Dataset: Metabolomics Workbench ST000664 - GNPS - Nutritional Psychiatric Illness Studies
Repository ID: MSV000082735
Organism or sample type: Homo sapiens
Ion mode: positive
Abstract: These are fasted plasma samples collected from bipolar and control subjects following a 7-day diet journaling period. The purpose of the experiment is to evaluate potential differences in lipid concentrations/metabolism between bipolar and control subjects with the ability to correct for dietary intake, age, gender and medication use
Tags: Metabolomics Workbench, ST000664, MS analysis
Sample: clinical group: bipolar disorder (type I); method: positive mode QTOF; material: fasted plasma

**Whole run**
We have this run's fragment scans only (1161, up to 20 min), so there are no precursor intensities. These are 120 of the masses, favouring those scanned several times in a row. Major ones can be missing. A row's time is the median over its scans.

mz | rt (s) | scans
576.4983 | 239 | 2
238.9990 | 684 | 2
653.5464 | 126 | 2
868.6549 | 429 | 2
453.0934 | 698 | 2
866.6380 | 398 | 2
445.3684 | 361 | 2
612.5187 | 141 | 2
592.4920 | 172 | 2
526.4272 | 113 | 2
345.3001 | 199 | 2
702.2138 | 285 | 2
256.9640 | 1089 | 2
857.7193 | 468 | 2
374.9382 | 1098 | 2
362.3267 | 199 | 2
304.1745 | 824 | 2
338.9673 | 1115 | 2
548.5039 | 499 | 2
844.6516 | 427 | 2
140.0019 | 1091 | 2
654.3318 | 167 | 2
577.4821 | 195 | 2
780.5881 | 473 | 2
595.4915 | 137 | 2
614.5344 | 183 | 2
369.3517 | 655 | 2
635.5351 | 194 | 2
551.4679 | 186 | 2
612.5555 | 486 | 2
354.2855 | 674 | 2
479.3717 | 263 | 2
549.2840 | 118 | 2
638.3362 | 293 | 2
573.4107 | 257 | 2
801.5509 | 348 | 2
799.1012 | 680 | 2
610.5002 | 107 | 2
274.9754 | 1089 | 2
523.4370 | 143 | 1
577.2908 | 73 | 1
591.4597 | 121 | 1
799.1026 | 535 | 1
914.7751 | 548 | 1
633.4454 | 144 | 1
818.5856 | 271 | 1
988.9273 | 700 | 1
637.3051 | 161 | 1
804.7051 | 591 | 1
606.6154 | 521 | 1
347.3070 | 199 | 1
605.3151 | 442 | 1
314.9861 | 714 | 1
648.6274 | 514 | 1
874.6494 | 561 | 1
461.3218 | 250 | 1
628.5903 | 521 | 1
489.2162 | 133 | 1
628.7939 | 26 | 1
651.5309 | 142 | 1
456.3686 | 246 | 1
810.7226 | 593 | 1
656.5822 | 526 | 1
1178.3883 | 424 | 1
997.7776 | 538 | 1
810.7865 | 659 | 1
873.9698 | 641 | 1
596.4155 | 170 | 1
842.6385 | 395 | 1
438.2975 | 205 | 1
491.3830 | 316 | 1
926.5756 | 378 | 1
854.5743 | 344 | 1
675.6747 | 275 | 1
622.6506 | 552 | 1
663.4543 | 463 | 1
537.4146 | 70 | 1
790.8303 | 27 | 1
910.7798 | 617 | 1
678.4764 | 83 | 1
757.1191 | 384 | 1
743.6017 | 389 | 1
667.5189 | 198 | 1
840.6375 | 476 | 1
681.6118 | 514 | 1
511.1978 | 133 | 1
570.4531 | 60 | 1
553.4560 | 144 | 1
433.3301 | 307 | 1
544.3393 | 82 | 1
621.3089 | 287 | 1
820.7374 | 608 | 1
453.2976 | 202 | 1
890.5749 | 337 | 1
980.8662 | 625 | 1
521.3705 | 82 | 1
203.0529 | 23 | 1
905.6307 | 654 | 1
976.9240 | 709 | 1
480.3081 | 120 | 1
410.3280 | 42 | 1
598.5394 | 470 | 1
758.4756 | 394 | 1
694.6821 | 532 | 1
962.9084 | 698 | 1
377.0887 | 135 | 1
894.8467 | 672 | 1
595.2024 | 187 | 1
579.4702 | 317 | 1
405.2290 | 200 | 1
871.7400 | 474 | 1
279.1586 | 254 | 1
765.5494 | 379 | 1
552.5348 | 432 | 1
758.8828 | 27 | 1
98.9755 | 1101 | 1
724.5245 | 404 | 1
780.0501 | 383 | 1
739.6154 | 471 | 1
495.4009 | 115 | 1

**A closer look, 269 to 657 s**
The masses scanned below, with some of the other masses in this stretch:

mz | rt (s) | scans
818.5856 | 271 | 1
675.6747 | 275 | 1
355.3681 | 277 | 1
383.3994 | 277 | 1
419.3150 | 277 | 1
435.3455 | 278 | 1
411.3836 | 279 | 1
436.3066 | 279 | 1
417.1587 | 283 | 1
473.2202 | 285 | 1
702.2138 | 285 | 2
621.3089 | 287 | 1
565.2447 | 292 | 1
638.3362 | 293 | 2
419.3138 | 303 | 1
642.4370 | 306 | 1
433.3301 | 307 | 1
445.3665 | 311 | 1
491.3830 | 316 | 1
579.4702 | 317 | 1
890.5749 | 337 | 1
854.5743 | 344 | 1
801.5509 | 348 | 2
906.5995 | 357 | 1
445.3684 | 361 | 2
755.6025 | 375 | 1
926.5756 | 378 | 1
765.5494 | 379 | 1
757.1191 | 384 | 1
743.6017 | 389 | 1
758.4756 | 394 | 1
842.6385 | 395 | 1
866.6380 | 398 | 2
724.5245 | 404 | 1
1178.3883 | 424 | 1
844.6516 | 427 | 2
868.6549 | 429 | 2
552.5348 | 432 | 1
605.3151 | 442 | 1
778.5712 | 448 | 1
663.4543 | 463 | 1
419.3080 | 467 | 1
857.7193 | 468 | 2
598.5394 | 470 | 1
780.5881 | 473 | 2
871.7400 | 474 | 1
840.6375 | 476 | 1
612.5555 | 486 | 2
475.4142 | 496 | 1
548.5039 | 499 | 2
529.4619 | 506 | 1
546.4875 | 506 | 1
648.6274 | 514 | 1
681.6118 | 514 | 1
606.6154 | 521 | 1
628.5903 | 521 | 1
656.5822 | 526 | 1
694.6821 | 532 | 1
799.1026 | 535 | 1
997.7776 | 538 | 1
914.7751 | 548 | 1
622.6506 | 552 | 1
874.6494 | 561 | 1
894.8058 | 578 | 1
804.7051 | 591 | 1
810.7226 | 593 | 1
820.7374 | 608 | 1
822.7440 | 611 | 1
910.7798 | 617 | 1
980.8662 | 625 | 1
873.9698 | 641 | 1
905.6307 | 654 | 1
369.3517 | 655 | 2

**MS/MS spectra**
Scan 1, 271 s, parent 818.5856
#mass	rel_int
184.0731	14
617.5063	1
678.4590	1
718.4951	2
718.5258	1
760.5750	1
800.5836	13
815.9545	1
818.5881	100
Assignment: Ion C44H85NO10P+, likely [M+H]+ of C44H84NO10P; structure open. Likely class: Glycerophospholipids.
Fragment ions: 184.0731 = C5H15NO4P+; 718.4951 = C42H71O7P+•; 800.5836 = C44H83NO9P+ loss of H2O; 818.5881 = C44H85NO10P+ (precursor)

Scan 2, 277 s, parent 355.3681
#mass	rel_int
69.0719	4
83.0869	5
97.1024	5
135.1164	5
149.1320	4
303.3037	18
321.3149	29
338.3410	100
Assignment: Ion formula probably C22H47N2O+.
Fragment ions: 97.1024 = C7H13+; 135.1164 = C10H15+; 149.1320 = C11H17+; 338.3410 = C22H44NO+ loss of NH3

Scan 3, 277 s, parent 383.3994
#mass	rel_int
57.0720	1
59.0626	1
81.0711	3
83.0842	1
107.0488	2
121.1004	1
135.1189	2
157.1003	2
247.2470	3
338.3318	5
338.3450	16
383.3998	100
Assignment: The ion is C24H51N2O+. This scan alone may not settle the call.

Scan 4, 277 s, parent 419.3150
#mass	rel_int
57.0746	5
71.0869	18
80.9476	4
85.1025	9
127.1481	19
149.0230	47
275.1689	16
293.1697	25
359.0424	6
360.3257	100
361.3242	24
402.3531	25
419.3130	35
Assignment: The ion is C26H43O4+. This scan alone may not settle the call.

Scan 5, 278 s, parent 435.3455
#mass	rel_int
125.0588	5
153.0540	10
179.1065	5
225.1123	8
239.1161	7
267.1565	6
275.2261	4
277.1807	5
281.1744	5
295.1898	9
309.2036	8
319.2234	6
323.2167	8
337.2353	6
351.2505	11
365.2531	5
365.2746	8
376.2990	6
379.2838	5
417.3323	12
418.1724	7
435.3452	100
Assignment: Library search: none. No formula scored well. Neutral losses: C4H8 to 379.2838.

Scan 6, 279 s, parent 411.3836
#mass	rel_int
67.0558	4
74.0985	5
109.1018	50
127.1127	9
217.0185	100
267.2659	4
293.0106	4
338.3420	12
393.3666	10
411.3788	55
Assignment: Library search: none. No formula scored well. By mass alone: 127.1127 C8H15O+, 109.1018 C8H13+.

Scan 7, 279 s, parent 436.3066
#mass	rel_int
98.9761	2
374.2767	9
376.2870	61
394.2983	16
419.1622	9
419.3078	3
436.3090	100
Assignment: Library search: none. Formula candidates: C25H42NO5+, score 0.33. Neutral losses: C2H2O to 394.2983, C2H4O2 to 376.2870.

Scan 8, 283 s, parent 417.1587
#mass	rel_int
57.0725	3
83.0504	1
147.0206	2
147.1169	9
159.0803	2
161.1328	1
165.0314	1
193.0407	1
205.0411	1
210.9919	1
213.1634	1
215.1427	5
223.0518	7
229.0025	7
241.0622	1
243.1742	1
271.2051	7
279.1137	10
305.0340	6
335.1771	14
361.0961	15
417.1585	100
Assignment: [M+H]+ of C19H30O6P2, probably CC(C)(C)c1ccc(OP2OCC3(COP(O)OC3)CO2)c(C(C)(C)C)c1. Likely class: Benzene and substituted derivatives.
Fragment ions: 83.0504 = C5H7O+; 147.0206 = C5H8O3P+; 147.1169 = C11H15+; 159.0803 = C11H11O+; 161.1328 = C12H17+; 210.9919 = C5H9O5P2+; 213.1634 = C16H21+; 215.1427 = C15H19O+; 223.0518 = C11H12O3P+ loss of C8H19O3P; 229.0025 = C5H11O6P2+ loss of C14H20; 243.1742 = C17H23O+ loss of C2H8O5P2; 279.1137 = C8H25O6P2+ loss of C11H6; 305.0340 = C11H15O6P2+ loss of C8H16; 335.1771 = C19H28O3P+ loss of H3O3P; 361.0961 = C15H23O6P2+ loss of C4H8; 417.1585 = C19H31O6P2+ (precursor)
Structure candidates for C19H30O6P2 [M+H]+, most likely first: CC(C)(C)c1ccc(OP2OCC3(COP(O)OC3)CO2)c(C(C)(C)C)c1 0.79; other 0.21

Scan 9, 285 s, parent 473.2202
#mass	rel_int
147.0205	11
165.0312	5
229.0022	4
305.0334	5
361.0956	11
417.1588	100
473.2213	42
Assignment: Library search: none. Formula candidates: C23H39O6P2+, score 0.23. Neutral losses: C4H8 to 417.1588.

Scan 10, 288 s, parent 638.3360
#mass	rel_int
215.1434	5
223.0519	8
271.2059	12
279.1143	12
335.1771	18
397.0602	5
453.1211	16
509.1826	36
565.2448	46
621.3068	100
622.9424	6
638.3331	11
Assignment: The ion is C33H54NO7P2+. This ion alone may not settle the call.

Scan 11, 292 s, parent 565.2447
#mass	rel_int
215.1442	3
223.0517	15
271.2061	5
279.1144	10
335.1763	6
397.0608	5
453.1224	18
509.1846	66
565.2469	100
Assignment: Ion formula probably C29H43O7P2+.
Fragment ions: 215.1442 = C15H19O+; 223.0517 = C11H12O3P+; 271.2061 = C19H27O+; 279.1144 = C15H20O3P+; 397.0608 = C17H19O7P2+ loss of C12H24; 453.1224 = C21H27O7P2+ loss of C8H16; 509.1846 = C25H35O7P2+ loss of C4H8; 565.2469 = C29H43O7P2+ (precursor)

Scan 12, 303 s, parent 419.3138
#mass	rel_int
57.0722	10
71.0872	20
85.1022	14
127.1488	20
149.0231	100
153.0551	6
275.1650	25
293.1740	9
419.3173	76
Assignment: Tentatively Diisononyl phthalate, CC(C)CCCCCCOC(=O)c1ccccc1C(=O)OCCCCCCC(C)C or a related isomer (C26H42O4, [M+H]+). Likely class: Benzene and substituted derivatives.
Fragment ions: 85.1022 = C6H13+; 127.1488 = C9H19+; 149.0231 = C8H5O3+; 153.0551 = C8H9O3+; 275.1650 = C17H23O3+ loss of C9H20O; 293.1740 = C17H25O4+ loss of C9H18; 419.3173 = C26H43O4+ (precursor)

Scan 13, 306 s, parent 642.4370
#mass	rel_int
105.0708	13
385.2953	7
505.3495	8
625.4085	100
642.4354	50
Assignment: Ion formula probably C38H60NO7+.
Fragment ions: 105.0708 = C8H9+; 385.2953 = C22H41O5+; 625.4085 = C38H57O7+ loss of NH3; 642.4354 = C38H60NO7+ (precursor)
Structure candidates for C38H56O7 [M+NH4]+, most likely first: CCCCCCCCCCCCCCCC(=O)OCC(O)C1OC(c2ccc(C)cc2)OC2COC(c3ccc(C)cc3)OC21 (in silico) 0.10; other 0.90

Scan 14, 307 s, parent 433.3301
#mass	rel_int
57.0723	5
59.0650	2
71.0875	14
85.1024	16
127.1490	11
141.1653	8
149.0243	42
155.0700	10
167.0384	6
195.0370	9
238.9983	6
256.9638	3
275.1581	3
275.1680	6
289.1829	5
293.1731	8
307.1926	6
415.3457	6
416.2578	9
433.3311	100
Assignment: The ion is C27H45O4+. This scan alone may not settle the call.

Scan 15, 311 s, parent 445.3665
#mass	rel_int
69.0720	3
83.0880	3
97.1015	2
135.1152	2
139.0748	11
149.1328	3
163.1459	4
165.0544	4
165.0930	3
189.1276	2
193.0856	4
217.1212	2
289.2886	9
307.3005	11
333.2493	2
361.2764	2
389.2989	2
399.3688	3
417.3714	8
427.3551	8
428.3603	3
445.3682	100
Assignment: The ion is C29H49O3+. This scan alone may not settle the call.

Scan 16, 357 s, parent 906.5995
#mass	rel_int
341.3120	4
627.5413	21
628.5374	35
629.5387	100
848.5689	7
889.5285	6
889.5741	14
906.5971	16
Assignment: Ion formula probably C47H87NO13P+. The selected precursor is its M+2 isotope peak.

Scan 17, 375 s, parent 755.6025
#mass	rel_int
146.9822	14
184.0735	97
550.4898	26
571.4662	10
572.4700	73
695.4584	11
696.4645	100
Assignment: The ion is C43H84N2O6P+. Likely class: Sphingolipids.
Fragment ions: 184.0735 = C5H15NO4P+

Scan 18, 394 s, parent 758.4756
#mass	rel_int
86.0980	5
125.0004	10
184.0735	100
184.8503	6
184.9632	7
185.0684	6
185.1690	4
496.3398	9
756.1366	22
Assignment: Precursor ion composition C43H69NO8P+; no structure assigned.
Fragment ions: 125.0004 = C2H6O4P+; 184.0735 = C5H15NO4P+; 496.3398 = C24H51NO7P+

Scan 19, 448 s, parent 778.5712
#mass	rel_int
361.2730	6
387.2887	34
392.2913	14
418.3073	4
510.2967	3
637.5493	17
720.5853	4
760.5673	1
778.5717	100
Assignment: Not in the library, but it fragments like PE O-38:6 offset by +28.0313 = +C2H4. (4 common, 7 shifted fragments) Formula C45H80NO7P, [M+H]+. The scaffold is a hypothesis.
Fragment ions: 361.2730 = C23H37O3+; 387.2887 = C25H39O3+; 392.2913 = C24H40O4+•; 418.3073 = C22H45NO4P+; 510.2967 = C27H45NO6P+; 778.5717 = C45H81NO7P+ (precursor)

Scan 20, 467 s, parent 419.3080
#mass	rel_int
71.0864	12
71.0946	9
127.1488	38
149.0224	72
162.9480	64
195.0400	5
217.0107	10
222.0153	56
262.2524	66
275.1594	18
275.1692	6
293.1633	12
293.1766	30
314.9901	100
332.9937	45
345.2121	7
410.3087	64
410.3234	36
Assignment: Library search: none. No formula scored well. By mass alone: 127.1488 C9H19+, 71.0864 C5H11+.

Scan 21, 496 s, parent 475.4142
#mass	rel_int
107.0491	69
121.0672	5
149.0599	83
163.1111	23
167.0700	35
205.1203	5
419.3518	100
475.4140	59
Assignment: The ion is C31H55O3+. Likely class: Fatty Acyls.
Fragment ions: 107.0491 = C7H7O+; 149.0599 = C9H9O2+; 167.0700 = C9H11O3+; 419.3518 = C27H47O3+ loss of C4H8; 475.4140 = C31H55O3+ (precursor)

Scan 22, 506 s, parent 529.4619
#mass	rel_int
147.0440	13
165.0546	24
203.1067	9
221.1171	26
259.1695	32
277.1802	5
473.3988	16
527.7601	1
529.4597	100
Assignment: Tentatively CCCCCCCCCCCCCCCCCCOC(=O)C=Cc1cc(C(C)(C)C)c(O)c(C(C)(C)C)c1 or a related isomer (C35H60O3, [M+H]+).
Fragment ions: 147.0440 = C9H7O2+; 165.0546 = C9H9O3+; 203.1067 = C13H15O2+; 221.1171 = C13H17O3+; 259.1695 = C17H23O2+; 277.1802 = C17H25O3+; 473.3988 = C31H53O3+ loss of C4H8; 529.4597 = C35H61O3+ (precursor)

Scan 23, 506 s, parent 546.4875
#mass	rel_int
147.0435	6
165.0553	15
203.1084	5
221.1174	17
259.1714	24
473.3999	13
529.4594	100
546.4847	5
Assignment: Elutes with scan 22, and the two masses fit one molecule, C35H60O3, as [M+H]+ there and [M+NH4]+ here. The ion is then C35H64NO3+.

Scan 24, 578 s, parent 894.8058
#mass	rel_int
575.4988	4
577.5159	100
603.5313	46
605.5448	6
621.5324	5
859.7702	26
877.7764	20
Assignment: Ion formula probably C55H106NO7+. The selected precursor is its M+2 isotope peak.

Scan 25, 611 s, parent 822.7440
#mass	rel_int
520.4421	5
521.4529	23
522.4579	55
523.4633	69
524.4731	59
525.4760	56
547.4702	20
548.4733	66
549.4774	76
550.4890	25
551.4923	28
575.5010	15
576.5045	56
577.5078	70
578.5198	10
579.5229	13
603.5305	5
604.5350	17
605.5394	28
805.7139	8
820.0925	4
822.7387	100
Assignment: Ion formula probably C51H98NO6+. The selected precursor is its M+2 isotope peak.

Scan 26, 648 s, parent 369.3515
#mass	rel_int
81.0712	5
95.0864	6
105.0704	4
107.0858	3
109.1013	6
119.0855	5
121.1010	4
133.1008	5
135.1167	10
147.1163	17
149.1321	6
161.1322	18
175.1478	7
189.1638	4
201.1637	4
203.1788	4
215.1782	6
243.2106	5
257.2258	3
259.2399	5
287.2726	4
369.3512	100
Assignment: Tentatively Cholesterol, CC(C)CCCC(C)C1CCC2C3CC=C4CC(O)CCC4(C)C3CCC12C (C27H46O, [M+H-H2O]+). Likely class: Steroids and steroid derivatives.
Fragment ions: 95.0864 = C7H11+; 105.0704 = C8H9+; 107.0858 = C8H11+; 109.1013 = C8H13+; 119.0855 = C9H11+; 121.1010 = C9H13+; 133.1008 = C10H13+; 135.1167 = C10H15+; 147.1163 = C11H15+; 149.1321 = C11H17+; 161.1322 = C12H17+; 175.1478 = C13H19+ loss of C14H26; 189.1638 = C14H21+ loss of C13H24; 201.1637 = C15H21+ loss of C12H24; 243.2106 = C18H27+ loss of C9H18; 257.2258 = C19H29+ loss of C8H16; 369.3512 = C27H45+ (precursor)
Structure candidates for C27H46O [M+H-H2O]+, most likely first: Cholesterol, CC(C)CCCC(C)C1CCC2C3CC=C4CC(O)CCC4(C)C3CCC12C 0.61; other 0.39

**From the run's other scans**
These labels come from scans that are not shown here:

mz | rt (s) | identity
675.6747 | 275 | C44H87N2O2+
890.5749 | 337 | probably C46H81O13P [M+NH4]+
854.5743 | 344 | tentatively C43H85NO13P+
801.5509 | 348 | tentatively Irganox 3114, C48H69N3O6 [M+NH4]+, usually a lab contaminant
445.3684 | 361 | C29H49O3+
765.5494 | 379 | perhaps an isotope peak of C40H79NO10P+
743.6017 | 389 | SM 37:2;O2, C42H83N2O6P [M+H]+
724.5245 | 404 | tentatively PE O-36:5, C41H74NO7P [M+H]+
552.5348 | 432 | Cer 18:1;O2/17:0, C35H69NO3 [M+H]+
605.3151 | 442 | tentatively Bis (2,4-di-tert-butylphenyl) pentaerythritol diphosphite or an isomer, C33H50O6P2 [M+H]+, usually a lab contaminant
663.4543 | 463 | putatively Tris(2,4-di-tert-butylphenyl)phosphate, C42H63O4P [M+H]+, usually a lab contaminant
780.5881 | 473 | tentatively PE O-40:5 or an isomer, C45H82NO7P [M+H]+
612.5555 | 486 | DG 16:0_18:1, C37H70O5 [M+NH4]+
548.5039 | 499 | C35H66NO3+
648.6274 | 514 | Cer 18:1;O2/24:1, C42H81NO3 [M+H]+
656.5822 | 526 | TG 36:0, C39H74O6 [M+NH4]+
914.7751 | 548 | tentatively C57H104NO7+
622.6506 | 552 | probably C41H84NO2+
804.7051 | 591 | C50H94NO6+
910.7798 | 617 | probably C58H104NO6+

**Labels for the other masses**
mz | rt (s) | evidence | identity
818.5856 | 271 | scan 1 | probably C44H84NO10P [M+H]+
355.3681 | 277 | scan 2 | tentatively C22H47N2O+
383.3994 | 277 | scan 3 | probably C24H51N2O+
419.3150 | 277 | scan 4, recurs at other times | probably C26H43O4+ (perhaps background, or a peak's tail)
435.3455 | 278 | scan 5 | unassigned
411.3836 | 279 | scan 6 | unassigned
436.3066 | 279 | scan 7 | unassigned
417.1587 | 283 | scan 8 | likely CC(C)(C)c1ccc(OP2OCC3(COP(O)OC3)CO2)c(C(C)(C)C)c1, C19H30O6P2 [M+H]+, usually a lab contaminant
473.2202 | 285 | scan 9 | unassigned
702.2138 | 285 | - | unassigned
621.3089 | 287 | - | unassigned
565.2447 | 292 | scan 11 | tentatively C29H43O7P2+
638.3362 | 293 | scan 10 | probably C33H54NO7P2+
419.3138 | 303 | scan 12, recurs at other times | tentatively Diisononyl phthalate or an isomer, C26H42O4 [M+H]+, usually a lab contaminant (perhaps background, or a peak's tail)
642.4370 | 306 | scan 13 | tentatively C38H60NO7+
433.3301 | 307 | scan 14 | probably C27H45O4+
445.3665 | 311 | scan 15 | probably C29H49O3+
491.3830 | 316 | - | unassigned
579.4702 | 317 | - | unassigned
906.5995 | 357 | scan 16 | perhaps an isotope peak of C47H87NO13P+
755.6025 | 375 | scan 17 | C43H84N2O6P+
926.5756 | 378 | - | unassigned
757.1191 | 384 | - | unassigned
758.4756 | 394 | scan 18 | C43H69NO8P+
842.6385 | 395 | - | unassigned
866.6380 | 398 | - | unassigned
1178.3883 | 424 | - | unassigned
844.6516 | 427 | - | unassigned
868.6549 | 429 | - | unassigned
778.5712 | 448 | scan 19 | probably C45H80NO7P [M+H]+
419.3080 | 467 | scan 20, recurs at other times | unassigned (perhaps background, or a peak's tail)
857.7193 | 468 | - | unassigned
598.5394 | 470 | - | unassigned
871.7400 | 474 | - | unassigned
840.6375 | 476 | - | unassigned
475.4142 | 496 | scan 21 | C31H55O3+
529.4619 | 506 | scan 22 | tentatively CCCCCCCCCCCCCCCCCCOC(=O)C=Cc1cc(C(C)(C)C)c(O)c(C(C)(C)C)c1 or an isomer, C35H60O3 [M+H]+, usually a lab contaminant
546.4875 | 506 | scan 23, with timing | probably [M+NH4]+ of the molecule that gives 529.4619 (C35H60O3), usually a lab contaminant
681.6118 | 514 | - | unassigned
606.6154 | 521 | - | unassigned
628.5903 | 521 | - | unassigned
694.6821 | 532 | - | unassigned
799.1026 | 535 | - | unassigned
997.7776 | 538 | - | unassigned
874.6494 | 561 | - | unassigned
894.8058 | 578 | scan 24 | perhaps an isotope peak of C55H106NO7+
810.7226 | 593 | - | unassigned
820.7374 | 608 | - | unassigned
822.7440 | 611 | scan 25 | perhaps an isotope peak of C51H98NO6+
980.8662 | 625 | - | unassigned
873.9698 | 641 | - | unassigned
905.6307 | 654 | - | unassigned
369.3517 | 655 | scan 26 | tentatively Cholesterol, C27H46O [M+H-H2O]+

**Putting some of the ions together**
- At 506 s, 2 masses probably come from one molecule, tentatively CCCCCCCCCCCCCCCCCCOC(=O)C=Cc1cc(C(C)(C)C)c(O)c(C(C)(C)C)c1 or an isomer (C35H60O3), usually a lab contaminant: 529.4619 [M+H]+ and 546.4875 [M+NH4]+.